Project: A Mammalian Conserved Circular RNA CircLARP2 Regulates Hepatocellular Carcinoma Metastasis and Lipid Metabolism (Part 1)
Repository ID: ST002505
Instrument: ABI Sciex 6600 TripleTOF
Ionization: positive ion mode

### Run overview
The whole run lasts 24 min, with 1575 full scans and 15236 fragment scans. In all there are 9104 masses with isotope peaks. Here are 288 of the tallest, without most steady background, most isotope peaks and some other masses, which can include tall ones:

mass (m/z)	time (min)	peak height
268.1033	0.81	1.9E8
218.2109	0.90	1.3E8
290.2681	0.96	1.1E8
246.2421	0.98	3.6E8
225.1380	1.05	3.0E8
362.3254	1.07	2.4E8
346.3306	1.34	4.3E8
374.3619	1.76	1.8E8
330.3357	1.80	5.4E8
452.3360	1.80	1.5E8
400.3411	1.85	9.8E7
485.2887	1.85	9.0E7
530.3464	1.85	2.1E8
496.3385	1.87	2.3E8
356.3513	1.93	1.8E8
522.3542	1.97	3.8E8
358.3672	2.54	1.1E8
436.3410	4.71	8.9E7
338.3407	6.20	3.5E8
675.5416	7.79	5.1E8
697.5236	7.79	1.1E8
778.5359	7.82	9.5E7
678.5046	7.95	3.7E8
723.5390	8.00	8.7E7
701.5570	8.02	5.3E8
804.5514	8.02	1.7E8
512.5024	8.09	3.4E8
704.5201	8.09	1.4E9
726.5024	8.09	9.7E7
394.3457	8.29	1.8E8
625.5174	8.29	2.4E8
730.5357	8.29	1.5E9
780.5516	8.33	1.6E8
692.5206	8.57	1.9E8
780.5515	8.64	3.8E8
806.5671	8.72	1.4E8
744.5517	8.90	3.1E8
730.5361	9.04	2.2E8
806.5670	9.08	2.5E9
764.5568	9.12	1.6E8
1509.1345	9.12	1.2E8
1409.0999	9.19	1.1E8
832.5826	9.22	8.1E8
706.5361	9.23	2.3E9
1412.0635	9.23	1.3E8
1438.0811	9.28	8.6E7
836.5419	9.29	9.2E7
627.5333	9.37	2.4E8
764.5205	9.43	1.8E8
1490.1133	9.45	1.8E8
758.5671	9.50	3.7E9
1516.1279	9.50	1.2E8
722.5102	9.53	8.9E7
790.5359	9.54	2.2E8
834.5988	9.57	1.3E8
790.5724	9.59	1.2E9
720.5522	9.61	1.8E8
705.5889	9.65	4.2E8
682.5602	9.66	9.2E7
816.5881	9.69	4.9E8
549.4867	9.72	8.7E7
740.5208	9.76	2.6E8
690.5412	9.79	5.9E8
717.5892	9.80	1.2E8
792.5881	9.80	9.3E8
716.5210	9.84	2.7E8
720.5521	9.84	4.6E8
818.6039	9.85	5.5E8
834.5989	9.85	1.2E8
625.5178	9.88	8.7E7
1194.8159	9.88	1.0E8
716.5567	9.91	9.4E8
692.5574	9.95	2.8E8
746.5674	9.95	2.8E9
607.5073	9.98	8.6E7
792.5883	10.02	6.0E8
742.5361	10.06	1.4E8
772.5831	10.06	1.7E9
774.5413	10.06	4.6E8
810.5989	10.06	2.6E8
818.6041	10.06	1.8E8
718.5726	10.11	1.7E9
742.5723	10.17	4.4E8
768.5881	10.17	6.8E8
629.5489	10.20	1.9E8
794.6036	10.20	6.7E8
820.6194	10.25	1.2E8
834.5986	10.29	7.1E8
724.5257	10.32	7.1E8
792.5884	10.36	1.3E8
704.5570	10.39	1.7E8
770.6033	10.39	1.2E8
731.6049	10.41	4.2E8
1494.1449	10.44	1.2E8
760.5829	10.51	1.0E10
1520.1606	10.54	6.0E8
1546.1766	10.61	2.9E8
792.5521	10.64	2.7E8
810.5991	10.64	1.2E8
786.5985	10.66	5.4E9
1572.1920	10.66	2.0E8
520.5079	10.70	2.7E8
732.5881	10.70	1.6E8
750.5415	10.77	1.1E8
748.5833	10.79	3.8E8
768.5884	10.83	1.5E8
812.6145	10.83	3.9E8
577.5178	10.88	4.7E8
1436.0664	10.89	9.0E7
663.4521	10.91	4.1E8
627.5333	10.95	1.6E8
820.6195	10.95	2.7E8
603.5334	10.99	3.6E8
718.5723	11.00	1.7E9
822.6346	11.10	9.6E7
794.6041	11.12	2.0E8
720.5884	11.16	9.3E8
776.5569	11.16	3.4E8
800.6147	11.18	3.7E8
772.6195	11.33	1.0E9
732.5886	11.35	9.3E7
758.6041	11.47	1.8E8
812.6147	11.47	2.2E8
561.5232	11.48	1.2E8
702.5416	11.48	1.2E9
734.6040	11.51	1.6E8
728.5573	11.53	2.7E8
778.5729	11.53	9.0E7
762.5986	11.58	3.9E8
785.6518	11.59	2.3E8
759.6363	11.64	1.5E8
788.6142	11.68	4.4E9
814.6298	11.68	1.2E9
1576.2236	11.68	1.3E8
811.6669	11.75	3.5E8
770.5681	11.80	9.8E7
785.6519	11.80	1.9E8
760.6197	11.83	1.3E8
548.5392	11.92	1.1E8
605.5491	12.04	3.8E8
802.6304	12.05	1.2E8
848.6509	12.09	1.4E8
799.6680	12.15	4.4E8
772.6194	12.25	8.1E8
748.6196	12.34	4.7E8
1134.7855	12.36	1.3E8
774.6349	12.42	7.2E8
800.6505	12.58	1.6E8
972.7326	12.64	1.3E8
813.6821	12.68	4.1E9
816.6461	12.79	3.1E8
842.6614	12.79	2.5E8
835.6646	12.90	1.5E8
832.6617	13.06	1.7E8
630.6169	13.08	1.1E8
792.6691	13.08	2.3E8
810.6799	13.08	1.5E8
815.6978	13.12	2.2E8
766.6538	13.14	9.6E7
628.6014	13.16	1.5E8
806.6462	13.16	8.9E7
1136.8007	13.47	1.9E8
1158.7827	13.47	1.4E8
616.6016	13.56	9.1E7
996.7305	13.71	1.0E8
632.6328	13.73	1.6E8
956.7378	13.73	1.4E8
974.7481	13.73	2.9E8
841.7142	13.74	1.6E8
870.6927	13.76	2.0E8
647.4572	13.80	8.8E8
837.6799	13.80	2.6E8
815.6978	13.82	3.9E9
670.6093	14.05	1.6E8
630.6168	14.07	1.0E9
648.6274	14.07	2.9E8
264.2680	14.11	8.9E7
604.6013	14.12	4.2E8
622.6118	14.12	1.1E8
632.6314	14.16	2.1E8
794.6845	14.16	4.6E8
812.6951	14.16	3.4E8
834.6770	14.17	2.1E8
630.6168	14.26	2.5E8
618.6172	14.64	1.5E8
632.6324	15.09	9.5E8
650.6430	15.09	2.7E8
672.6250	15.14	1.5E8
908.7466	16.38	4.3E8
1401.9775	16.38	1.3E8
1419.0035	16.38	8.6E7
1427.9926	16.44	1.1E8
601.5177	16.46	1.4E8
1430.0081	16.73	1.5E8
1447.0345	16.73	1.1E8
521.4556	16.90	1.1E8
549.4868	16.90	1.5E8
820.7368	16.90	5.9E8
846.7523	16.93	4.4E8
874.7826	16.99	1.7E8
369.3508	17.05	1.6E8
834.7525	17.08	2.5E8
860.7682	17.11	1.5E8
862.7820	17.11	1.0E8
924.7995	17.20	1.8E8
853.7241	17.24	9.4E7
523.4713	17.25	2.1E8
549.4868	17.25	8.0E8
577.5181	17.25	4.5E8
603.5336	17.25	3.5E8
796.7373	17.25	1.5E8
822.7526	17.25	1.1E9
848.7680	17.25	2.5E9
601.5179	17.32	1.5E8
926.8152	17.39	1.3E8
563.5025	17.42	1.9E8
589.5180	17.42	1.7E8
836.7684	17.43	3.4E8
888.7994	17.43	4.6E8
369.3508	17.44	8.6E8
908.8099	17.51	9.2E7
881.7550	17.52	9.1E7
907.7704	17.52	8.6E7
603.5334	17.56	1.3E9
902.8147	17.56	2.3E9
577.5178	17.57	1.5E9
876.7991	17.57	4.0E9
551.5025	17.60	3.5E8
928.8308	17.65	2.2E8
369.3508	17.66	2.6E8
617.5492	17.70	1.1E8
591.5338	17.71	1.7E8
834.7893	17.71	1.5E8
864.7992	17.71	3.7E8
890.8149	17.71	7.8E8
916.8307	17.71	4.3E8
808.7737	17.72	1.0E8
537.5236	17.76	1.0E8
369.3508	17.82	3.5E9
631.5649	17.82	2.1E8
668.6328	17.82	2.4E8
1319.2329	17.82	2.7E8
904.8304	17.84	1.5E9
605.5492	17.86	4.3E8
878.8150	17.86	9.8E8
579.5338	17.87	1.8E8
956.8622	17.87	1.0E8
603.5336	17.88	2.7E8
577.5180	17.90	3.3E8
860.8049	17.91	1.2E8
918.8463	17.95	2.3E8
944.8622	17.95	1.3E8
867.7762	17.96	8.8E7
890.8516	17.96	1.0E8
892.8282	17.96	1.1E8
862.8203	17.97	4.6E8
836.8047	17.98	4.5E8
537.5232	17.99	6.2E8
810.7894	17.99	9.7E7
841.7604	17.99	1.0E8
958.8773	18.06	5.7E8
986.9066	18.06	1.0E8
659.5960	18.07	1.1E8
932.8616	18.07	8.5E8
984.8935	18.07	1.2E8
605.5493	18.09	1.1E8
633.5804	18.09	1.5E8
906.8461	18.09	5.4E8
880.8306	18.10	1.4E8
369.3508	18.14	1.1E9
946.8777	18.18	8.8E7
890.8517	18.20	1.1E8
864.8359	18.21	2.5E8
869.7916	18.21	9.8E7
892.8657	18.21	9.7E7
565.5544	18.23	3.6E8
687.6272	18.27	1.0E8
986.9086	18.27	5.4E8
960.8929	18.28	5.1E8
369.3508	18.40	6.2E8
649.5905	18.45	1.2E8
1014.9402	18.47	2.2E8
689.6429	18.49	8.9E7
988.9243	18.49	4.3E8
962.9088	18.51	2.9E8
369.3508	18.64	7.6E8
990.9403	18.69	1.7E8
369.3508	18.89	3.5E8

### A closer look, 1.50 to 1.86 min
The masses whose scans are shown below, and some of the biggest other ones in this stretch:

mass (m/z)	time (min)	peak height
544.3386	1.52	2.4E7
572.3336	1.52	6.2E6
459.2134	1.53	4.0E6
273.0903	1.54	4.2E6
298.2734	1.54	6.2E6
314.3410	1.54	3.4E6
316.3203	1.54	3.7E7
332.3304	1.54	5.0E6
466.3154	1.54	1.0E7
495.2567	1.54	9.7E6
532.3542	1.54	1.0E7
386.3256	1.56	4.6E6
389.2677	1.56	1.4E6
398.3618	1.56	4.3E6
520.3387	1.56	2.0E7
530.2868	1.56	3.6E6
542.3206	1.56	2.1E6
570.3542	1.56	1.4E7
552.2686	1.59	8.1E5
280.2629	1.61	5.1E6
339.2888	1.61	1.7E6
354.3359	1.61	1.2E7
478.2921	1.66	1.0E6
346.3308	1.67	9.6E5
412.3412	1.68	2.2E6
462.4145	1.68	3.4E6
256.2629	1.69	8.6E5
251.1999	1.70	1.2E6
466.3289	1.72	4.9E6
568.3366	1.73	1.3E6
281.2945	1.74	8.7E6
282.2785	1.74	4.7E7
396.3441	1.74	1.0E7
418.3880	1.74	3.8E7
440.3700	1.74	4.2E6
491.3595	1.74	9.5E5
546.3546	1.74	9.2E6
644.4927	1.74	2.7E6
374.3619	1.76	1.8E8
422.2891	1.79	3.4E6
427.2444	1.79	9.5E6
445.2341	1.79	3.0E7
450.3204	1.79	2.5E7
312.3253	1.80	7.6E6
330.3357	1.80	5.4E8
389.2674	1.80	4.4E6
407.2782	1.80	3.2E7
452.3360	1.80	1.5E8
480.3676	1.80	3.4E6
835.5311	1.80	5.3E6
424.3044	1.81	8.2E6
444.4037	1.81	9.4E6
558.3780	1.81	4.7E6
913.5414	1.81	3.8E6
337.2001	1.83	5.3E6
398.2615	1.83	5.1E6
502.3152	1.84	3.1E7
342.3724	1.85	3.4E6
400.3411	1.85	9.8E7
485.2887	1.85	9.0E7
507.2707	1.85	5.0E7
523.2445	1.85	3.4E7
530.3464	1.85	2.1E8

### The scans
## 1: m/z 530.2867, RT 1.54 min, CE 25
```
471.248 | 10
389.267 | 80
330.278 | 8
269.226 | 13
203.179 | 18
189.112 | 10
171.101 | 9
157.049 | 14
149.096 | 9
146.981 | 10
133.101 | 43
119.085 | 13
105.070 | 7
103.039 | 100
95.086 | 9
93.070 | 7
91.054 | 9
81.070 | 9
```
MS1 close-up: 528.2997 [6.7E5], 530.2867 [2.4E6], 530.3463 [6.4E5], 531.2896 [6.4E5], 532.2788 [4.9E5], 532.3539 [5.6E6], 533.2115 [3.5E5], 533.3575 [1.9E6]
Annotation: Ion formula C26H45NO8P+; adduct and structure open. Likely class: Glycerophospholipids.
Annotated peaks: 269.226 = C20H29+; 203.179 = C15H23+; 189.112 = C9H17O4+; 171.101 = C9H15O3+; 157.049 = C7H9O4+; 149.096 = C10H13O+; 133.101 = C10H13+; 119.085 = C9H11+; 105.070 = C8H9+; 103.039 = C4H7O3+; 95.086 = C7H11+; 93.070 = C7H9+; 91.054 = C7H7+; 81.070 = C6H9+

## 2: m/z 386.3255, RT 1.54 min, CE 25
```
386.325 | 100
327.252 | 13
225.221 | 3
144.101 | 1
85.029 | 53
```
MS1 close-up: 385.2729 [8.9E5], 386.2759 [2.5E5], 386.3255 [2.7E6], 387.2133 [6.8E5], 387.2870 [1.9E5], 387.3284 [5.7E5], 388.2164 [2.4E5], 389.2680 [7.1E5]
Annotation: Level 3: CAR 15:0 | C22H43NO4 | [M+H]+.
Annotated peaks: 386.325 = precursor; 327.252 = C19H35O4+ (loss of C3H9N); 225.221 = C15H29O+; 85.029 = C4H5O2+

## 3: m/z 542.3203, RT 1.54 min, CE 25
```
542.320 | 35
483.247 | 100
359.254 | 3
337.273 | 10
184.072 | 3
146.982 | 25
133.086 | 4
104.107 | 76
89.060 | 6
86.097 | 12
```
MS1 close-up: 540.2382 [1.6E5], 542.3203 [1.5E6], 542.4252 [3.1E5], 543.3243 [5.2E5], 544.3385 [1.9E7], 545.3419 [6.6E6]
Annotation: Likely formula C26H50NO7P ([M+Na]+, ion C26H50NNaO7P+). Likely class: Glycerophospholipids.
Annotated peaks: 542.320 = precursor; 483.247 = C23H41NaO7P+ (loss of C3H9N); 337.273 = C21H37O3+; 146.982 = C2H5NaO4P+; 104.107 = C5H14NO+; 86.097 = C5H12N+

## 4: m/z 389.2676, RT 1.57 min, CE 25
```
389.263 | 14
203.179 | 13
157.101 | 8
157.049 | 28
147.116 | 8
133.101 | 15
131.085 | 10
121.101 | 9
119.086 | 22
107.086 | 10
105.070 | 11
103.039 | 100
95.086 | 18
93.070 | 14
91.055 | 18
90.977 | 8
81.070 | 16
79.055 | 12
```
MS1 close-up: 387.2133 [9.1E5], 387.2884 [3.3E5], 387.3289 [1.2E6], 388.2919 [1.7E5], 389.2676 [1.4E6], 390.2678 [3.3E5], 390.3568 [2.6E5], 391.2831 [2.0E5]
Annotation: Ion formula C24H37O4+; adduct and structure open.
Annotated peaks: 203.179 = C15H23+; 157.101 = C12H13+; 157.049 = C7H9O4+; 147.116 = C11H15+; 133.101 = C10H13+; 131.085 = C10H11+; 121.101 = C9H13+; 119.086 = C9H11+; 107.086 = C8H11+; 105.070 = C8H9+; 103.039 = C4H7O3+; 95.086 = C7H11+; 93.070 = C7H9+; 91.055 = C7H7+; 81.070 = C6H9+; 79.055 = C6H7+

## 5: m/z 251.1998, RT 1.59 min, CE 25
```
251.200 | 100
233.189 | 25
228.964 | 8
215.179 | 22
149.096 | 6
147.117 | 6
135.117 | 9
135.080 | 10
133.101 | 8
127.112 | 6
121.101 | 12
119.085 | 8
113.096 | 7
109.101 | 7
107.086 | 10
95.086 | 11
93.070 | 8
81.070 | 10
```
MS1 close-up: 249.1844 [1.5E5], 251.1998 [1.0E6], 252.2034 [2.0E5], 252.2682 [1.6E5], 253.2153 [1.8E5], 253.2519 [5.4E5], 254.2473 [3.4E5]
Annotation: Ion formula C16H27O2+; adduct and structure open.
Annotated peaks: 251.200 = precursor; 233.189 = C16H25O+ (loss of H2O); 215.179 = C16H23+ (loss of 2 H2O); 149.096 = C10H13O+; 147.117 = C11H15+; 135.117 = C10H15+; 135.080 = C9H11O+; 133.101 = C10H13+; 127.112 = C8H15O+; 121.101 = C9H13+; 119.085 = C9H11+; 113.096 = C7H13O+; 109.101 = C8H13+; 107.086 = C8H11+; 95.086 = C7H11+; 93.070 = C7H9+; 81.070 = C6H9+

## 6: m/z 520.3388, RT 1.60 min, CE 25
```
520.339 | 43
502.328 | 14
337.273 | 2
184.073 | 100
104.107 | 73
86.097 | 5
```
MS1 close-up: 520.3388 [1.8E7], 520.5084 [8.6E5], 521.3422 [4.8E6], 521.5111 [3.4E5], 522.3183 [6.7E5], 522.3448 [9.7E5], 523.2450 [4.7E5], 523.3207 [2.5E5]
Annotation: Comes out with scan 3, and together they fit one molecule, C26H50NO7P, as [M+Na]+ there and [M+H]+ here. Fragments are those of a lysophosphatidylcholine. Mass fits LPC 18:2, C26H50NO7P, as [M+H]+. The chain is known only by its carbons and double bonds.
Annotated peaks: 520.339 = precursor; 502.328 = C26H49NO6P+ (loss of H2O); 184.073 = C5H15NO4P+; 104.107 = C5H14NO+; 86.097 = C5H12N+

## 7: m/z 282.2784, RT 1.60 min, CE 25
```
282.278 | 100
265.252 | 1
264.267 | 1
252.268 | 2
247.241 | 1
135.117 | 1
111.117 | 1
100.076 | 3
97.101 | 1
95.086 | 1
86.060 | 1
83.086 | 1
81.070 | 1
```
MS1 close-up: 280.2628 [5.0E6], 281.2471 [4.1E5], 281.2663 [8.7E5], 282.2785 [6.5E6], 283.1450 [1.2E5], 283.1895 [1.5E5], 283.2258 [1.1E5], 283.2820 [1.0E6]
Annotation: Ion formula C18H36NO+; adduct and structure open.
Annotated peaks: 282.278 = precursor; 252.268 = C17H34N+ (loss of CH2O); 247.241 = C18H31+ (loss of H2O + NH3); 135.117 = C10H15+; 111.117 = C8H15+; 100.076 = C5H10NO+; 97.101 = C7H13+; 95.086 = C7H11+; 86.060 = C4H8NO+; 83.086 = C6H11+; 81.070 = C6H9+

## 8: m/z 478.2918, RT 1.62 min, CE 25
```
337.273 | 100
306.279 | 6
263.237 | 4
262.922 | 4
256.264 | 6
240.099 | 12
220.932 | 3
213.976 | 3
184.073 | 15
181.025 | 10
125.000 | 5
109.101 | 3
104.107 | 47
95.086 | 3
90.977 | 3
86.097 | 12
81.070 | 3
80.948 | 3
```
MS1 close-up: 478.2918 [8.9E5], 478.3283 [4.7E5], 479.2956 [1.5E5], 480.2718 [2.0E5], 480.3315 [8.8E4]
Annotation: Ion formula C23H45NO7P+; adduct and structure open.

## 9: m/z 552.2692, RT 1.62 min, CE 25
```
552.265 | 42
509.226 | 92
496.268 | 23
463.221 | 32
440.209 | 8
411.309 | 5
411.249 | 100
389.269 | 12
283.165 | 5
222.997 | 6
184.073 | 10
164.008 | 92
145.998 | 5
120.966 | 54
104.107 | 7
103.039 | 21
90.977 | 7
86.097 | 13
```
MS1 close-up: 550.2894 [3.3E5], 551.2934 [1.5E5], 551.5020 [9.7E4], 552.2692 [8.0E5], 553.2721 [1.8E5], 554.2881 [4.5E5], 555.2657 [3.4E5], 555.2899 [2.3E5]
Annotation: Ion formula C26H44NNaO8P+; adduct and structure open. Likely class: Glycerophospholipids.
Annotated peaks: 552.265 = precursor; 509.226 = C24H39NaO8P+ (loss of C2H5N); 463.221 = C23H37NaO6P+ (loss of C3H7NO2); 389.269 = C24H37O4+; 222.997 = C4H9NaO7P+; 164.008 = C2H8NNaO4P+; 145.998 = C2H6NNaO3P+; 104.107 = C5H14NO+; 103.039 = C4H7O3+; 86.097 = C5H12N+

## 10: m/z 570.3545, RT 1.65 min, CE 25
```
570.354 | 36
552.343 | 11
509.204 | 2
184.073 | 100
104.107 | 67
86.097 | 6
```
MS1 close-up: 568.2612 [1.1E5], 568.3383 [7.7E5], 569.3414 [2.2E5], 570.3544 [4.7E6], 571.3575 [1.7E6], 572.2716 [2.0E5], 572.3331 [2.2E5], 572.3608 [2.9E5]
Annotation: Fragments are those of a lysophosphatidylcholine. Mass fits LPC 22:5, C30H52NO7P, as [M+H]+.
Annotated peaks: 570.354 = precursor; 184.073 = C5H15NO4P+; 104.107 = C5H14NO+; 86.097 = C5H12N+

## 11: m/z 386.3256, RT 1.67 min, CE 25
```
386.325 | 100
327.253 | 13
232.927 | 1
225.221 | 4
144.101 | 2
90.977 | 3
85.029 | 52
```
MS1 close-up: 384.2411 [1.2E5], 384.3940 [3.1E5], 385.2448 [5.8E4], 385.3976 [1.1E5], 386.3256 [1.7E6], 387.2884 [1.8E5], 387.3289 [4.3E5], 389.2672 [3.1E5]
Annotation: Fragments are those of a acylcarnitine. Mass fits CAR 15:0, C22H43NO4, as [M+H]+.
Annotated peaks: 386.325 = precursor; 327.253 = C19H35O4+ (loss of C3H9N); 225.221 = C15H29O+; 144.101 = C7H14NO2+; 85.029 = C4H5O2+

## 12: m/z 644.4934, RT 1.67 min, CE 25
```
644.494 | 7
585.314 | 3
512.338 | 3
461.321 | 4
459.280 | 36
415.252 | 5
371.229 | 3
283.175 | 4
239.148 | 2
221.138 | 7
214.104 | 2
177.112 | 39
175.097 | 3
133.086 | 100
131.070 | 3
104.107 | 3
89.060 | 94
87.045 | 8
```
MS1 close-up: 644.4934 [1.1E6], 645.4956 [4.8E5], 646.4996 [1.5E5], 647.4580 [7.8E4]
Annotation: Likely formula C32H66O11 ([M+NH4]+, ion C32H70NO11+). Likely class: Organooxygen compounds.
Annotated peaks: 644.494 = precursor; 459.280 = C20H43O11+; 221.138 = C10H21O5+; 177.112 = C8H17O4+; 133.086 = C6H13O3+; 89.060 = C4H9O2+; 87.045 = C4H7O2+
Candidates for C32H66O11 [M+NH4]+, with the chance of each: CCCCCCCCCCCCOCCOCCOCCOCCOCCOCCOCCOCCOCCOCCO, p=37%; CC(C)CC(C)CC(CC(C)C)OCCOCCOCCOCCOCCOCCOCCOCCOCCOCCO, p=6%; CCCCCCCCCCC(C)OCCOCCOCCOCCOCCOCCOCCOCCOCCOCCO (in silico), p=4%; none of these, p=53%

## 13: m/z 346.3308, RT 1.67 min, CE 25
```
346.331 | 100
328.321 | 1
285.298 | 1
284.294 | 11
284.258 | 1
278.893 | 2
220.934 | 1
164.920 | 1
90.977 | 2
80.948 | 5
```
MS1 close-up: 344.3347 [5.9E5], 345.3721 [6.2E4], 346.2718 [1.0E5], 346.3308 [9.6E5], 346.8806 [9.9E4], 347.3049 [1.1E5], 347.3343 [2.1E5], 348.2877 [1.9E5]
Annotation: [M+H]+ of C20H43NO3; a weak lead is 2-[2-(2-hydroxyethoxy)ethyl-tetradecylamino]ethanol, CCCCCCCCCCCCCCN(CCO)CCOCCO or something close to it.
Annotated peaks: 346.331 = precursor; 328.321 = C20H42NO2+ (loss of H2O); 284.294 = C18H38NO+ (loss of C2H6O2); 284.258 = C17H34NO2+

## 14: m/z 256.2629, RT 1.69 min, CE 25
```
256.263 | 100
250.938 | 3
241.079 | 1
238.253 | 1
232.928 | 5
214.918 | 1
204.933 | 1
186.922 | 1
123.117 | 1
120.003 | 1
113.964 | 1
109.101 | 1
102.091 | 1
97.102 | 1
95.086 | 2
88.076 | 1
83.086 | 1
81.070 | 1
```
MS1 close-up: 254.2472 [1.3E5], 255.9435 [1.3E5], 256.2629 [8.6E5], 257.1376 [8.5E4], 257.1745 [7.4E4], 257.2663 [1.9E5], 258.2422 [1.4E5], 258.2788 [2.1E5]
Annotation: Best ion formula, uncertain: C16H34NO+. The call may need more than this one scan.

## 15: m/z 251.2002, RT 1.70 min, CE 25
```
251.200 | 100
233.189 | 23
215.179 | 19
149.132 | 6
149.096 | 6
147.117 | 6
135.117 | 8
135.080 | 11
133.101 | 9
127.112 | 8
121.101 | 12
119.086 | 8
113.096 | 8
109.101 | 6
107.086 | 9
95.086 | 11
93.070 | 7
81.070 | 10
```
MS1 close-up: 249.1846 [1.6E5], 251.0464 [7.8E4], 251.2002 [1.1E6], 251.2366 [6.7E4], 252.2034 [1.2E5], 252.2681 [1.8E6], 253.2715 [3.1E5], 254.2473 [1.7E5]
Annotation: Ion formula C16H27O2+; adduct and structure open.
Annotated peaks: 251.200 = precursor; 233.189 = C16H25O+ (loss of H2O); 215.179 = C16H23+ (loss of 2 H2O); 149.132 = C11H17+; 149.096 = C10H13O+; 147.117 = C11H15+; 135.117 = C10H15+; 135.080 = C9H11O+; 133.101 = C10H13+; 127.112 = C8H15O+; 121.101 = C9H13+; 119.086 = C9H11+; 113.096 = C7H13O+; 109.101 = C8H13+; 107.086 = C8H11+; 95.086 = C7H11+; 93.070 = C7H9+; 81.070 = C6H9+

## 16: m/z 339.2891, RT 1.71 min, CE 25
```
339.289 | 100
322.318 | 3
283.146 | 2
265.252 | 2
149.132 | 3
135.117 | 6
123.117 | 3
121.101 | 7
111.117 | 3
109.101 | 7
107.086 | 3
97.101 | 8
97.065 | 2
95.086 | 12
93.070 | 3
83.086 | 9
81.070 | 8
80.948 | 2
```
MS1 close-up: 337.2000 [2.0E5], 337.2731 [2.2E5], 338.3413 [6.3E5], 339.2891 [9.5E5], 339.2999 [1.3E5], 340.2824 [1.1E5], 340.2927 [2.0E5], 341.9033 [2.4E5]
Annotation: Ion formula C21H39O3+; adduct and structure open. Likely class: Glycerolipids.
Annotated peaks: 339.289 = precursor; 265.252 = C18H33O+ (loss of C3H6O2); 149.132 = C11H17+; 135.117 = C10H15+; 123.117 = C9H15+; 121.101 = C9H13+; 111.117 = C8H15+; 109.101 = C8H13+; 107.086 = C8H11+; 97.101 = C7H13+; 97.065 = C6H9O+; 95.086 = C7H11+; 93.070 = C7H9+; 83.086 = C6H11+; 81.070 = C6H9+

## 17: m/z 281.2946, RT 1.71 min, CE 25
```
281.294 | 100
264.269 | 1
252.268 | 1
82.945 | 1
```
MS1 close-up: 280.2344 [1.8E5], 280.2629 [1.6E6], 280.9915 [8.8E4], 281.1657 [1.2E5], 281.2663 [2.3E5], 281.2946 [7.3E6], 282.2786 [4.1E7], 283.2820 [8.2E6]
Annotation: Ion formula C18H37N2+; adduct and structure open.

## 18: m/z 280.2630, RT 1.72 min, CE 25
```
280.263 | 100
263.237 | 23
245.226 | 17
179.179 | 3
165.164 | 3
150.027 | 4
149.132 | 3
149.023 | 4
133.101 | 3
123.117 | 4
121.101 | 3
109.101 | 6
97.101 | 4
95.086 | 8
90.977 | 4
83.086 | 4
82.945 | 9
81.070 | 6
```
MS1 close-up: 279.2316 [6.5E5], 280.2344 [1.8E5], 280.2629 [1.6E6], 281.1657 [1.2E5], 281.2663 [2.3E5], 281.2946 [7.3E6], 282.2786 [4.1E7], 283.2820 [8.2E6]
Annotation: Probably FA 18:2 amide, C18H33NO, as [M+H]+.
Annotated peaks: 280.263 = precursor; 263.237 = C18H31O+ (loss of NH3); 245.226 = C18H29+ (loss of H2O + NH3); 179.179 = C13H23+; 165.164 = C12H21+; 149.132 = C11H17+; 133.101 = C10H13+; 123.117 = C9H15+; 121.101 = C9H13+; 109.101 = C8H13+; 97.101 = C7H13+; 95.086 = C7H11+; 83.086 = C6H11+; 81.070 = C6H9+

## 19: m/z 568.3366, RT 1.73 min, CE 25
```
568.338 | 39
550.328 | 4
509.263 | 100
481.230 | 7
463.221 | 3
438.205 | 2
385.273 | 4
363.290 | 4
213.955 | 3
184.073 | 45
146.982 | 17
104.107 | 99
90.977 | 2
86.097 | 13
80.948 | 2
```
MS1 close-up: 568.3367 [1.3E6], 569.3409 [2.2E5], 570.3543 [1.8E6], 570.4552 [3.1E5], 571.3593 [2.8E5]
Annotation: Likely formula C28H52NO7P ([M+Na]+, ion C28H52NNaO7P+). Likely class: Glycerophospholipids.
Annotated peaks: 568.338 = precursor; 509.263 = C25H43NaO7P+ (loss of C3H9N); 363.290 = C23H39O3+; 146.982 = C2H5NaO4P+; 104.107 = C5H14NO+; 86.097 = C5H12N+

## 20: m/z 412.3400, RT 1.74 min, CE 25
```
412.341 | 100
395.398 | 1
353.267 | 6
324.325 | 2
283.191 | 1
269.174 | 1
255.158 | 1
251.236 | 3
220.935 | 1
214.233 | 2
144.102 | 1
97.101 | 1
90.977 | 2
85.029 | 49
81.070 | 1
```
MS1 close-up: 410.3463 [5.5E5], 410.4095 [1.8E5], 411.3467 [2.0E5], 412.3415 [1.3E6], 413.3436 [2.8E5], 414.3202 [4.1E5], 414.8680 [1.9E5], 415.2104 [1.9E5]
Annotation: Ion formula C24H46NO4+; adduct and structure open. Likely class: Fatty Acyls.
Annotated peaks: 412.341 = precursor; 251.236 = C17H31O+; 85.029 = C4H5O2+

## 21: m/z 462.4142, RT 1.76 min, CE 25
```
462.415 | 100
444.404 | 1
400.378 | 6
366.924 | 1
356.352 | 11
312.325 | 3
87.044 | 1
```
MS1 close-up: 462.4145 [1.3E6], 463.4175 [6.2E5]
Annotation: Likely formula C26H55NO5 ([M+H]+, ion C26H56NO5+).
Annotated peaks: 462.415 = precursor; 444.404 = C26H54NO4+ (loss of H2O); 400.378 = C24H50NO3+ (loss of C2H6O2); 356.352 = C22H46NO2+; 87.044 = C4H7O2+
Candidates for C26H55NO5 [M+H]+, with the chance of each: CCCCCCCCCCCCCCCCN(CCOCCO)CCOCCOCCO (in silico), p=22%; none of these, p=78%

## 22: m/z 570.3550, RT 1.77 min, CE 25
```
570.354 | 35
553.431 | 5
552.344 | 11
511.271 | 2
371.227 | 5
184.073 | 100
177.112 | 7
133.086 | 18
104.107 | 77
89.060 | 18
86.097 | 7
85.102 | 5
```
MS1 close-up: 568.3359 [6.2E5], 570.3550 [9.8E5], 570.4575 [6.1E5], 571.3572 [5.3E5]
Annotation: [M+H]+ of LPC 22:5, C30H52NO7P (rule-based lipid annotation).
Annotated peaks: 570.354 = precursor; 184.073 = C5H15NO4P+; 104.107 = C5H14NO+; 86.097 = C5H12N+; 85.102 = C6H13+

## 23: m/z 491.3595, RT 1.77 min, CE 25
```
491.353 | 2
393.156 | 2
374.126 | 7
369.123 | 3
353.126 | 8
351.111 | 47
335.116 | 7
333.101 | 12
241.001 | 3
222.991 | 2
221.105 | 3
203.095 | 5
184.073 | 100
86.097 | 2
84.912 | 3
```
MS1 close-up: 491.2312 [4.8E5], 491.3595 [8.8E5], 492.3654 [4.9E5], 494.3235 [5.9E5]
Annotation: Best ion formula, uncertain: C25H52N2O5P+.
Annotated peaks: 184.073 = C5H15NO4P+
Candidates for C25H51N2O5P [M+H]+, with the chance of each: CCCCCCCCC=CCCCCCCCC(=O)NCCOP(=O)([O-])OCC[N+](C)(C)C (in silico), p=12%; none of these, p=88%

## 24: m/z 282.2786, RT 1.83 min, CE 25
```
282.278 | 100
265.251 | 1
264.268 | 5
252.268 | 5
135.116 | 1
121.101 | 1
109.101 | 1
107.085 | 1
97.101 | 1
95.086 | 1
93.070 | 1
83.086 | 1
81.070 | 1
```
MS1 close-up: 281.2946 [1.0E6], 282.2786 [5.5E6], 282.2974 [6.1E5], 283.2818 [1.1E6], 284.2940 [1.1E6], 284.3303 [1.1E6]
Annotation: Ion formula C18H36NO+; adduct and structure open. Possibly formed in the source.
Annotated peaks: 282.278 = precursor; 264.268 = C18H34N+ (loss of H2O); 252.268 = C17H34N+ (loss of CH2O); 135.116 = C10H15+; 121.101 = C9H13+; 109.101 = C8H13+; 107.085 = C8H11+; 97.101 = C7H13+; 95.086 = C7H11+; 93.070 = C7H9+; 83.086 = C6H11+; 81.070 = C6H9+

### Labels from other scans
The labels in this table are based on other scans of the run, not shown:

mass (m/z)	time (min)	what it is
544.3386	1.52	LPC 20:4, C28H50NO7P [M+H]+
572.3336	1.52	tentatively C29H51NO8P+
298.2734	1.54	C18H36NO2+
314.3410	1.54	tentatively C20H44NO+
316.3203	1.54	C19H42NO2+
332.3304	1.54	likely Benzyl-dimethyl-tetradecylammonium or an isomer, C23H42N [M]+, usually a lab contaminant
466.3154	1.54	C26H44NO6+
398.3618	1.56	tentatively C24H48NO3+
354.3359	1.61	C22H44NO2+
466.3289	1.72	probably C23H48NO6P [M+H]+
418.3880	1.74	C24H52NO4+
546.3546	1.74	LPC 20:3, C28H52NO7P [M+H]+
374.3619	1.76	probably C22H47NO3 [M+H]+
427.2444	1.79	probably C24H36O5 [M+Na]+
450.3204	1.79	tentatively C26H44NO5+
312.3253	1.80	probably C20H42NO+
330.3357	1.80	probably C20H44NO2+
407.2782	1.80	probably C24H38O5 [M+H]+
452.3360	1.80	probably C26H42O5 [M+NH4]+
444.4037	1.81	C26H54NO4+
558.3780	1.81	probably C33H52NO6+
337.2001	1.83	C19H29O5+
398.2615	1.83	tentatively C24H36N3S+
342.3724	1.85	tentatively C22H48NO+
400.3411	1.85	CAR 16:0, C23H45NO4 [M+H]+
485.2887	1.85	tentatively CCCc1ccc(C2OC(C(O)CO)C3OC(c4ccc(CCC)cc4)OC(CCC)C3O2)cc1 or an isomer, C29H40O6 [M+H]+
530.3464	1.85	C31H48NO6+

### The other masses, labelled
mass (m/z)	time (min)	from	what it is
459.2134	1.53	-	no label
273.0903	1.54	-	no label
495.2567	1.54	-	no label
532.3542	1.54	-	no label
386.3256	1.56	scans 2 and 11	CAR 15:0, C22H43NO4 [M+H]+
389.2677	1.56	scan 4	C24H37O4+
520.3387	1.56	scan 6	LPC 18:2, C26H50NO7P [M+H]+
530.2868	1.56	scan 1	C26H45NO8P+
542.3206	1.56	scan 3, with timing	probably [M+Na]+ of the molecule that gives 520.3387 (LPC 18:2)
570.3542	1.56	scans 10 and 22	LPC 22:5, C30H52NO7P [M+H]+
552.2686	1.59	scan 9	C26H44NNaO8P+
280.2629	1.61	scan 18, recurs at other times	likely FA 18:2 amide, C18H33NO [M+H]+ (perhaps background, or a peak's tail)
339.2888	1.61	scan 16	C21H39O3+
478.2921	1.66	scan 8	probably C23H45NO7P+
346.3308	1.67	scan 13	tentatively 2-[2-(2-hydroxyethoxy)ethyl-tetradecylamino]ethanol or an isomer, C20H43NO3 [M+H]+, usually a lab contaminant
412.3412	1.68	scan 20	C24H46NO4+
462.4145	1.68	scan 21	probably C26H55NO5 [M+H]+
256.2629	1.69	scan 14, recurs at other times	tentatively C16H34NO+ (perhaps background, or a peak's tail)
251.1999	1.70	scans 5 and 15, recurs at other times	C16H27O2+ (perhaps background, or a peak's tail)
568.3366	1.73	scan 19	probably C28H52NO7P [M+Na]+
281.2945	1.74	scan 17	probably C18H37N2+
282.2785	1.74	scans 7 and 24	C18H36NO+
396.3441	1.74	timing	probably [M+Na]+ of the molecule that gives 374.3619 (C22H47NO3)
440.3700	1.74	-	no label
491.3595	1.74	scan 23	tentatively C25H52N2O5P+
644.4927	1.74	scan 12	probably C32H66O11 [M+NH4]+
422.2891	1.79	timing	probably [M+NH4]+ of the molecule that gives 427.2444 (C24H36O5)
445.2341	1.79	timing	probably [M+K]+ of the molecule that gives 407.2782 (C24H38O5)
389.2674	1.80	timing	probably [M+H-H2O]+ of the molecule that gives 407.2782 (C24H38O5)
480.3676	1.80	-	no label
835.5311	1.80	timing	probably [2M+Na]+ of the molecule that gives 407.2782 (C24H38O5)
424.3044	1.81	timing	probably [M+NH4]+ of the molecule that gives 407.2782 (C24H38O5)
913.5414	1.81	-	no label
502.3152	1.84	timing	probably [M+NH4]+ of the molecule that gives 485.2887 (C29H40O6)
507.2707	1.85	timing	probably [M+Na]+ of the molecule that gives 485.2887 (C29H40O6)
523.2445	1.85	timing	probably [M+K]+ of the molecule that gives 485.2887 (C29H40O6)

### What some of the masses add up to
- At 1.56 min, 2 masses probably come from one molecule, LPC 18:2 (C26H50NO7P): 520.3387 [M+H]+ and 542.3206 [M+Na]+.
- At 1.76 min, 2 masses probably come from one molecule, C22H47NO3: 374.3619 [M+H]+ and 396.3441 [M+Na]+.
- At 1.79 min, 2 masses probably come from one molecule, C24H36O5: 427.2444 [M+Na]+ and 422.2891 [M+NH4]+.
- At 1.80 min, 5 masses probably come from one molecule, C24H38O5: 407.2782 [M+H]+, 424.3044 [M+NH4]+, 445.2341 [M+K]+, 389.2674 [M+H-H2O]+ and 835.5311 [2M+Na]+.
- At 1.85 min, 4 masses probably come from one molecule, tentatively CCCc1ccc(C2OC(C(O)CO)C3OC(c4ccc(CCC)cc4)OC(CCC)C3O2)cc1 or an isomer (C29H40O6): 485.2887 [M+H]+, 507.2707 [M+Na]+, 502.3152 [M+NH4]+ and 523.2445 [M+K]+.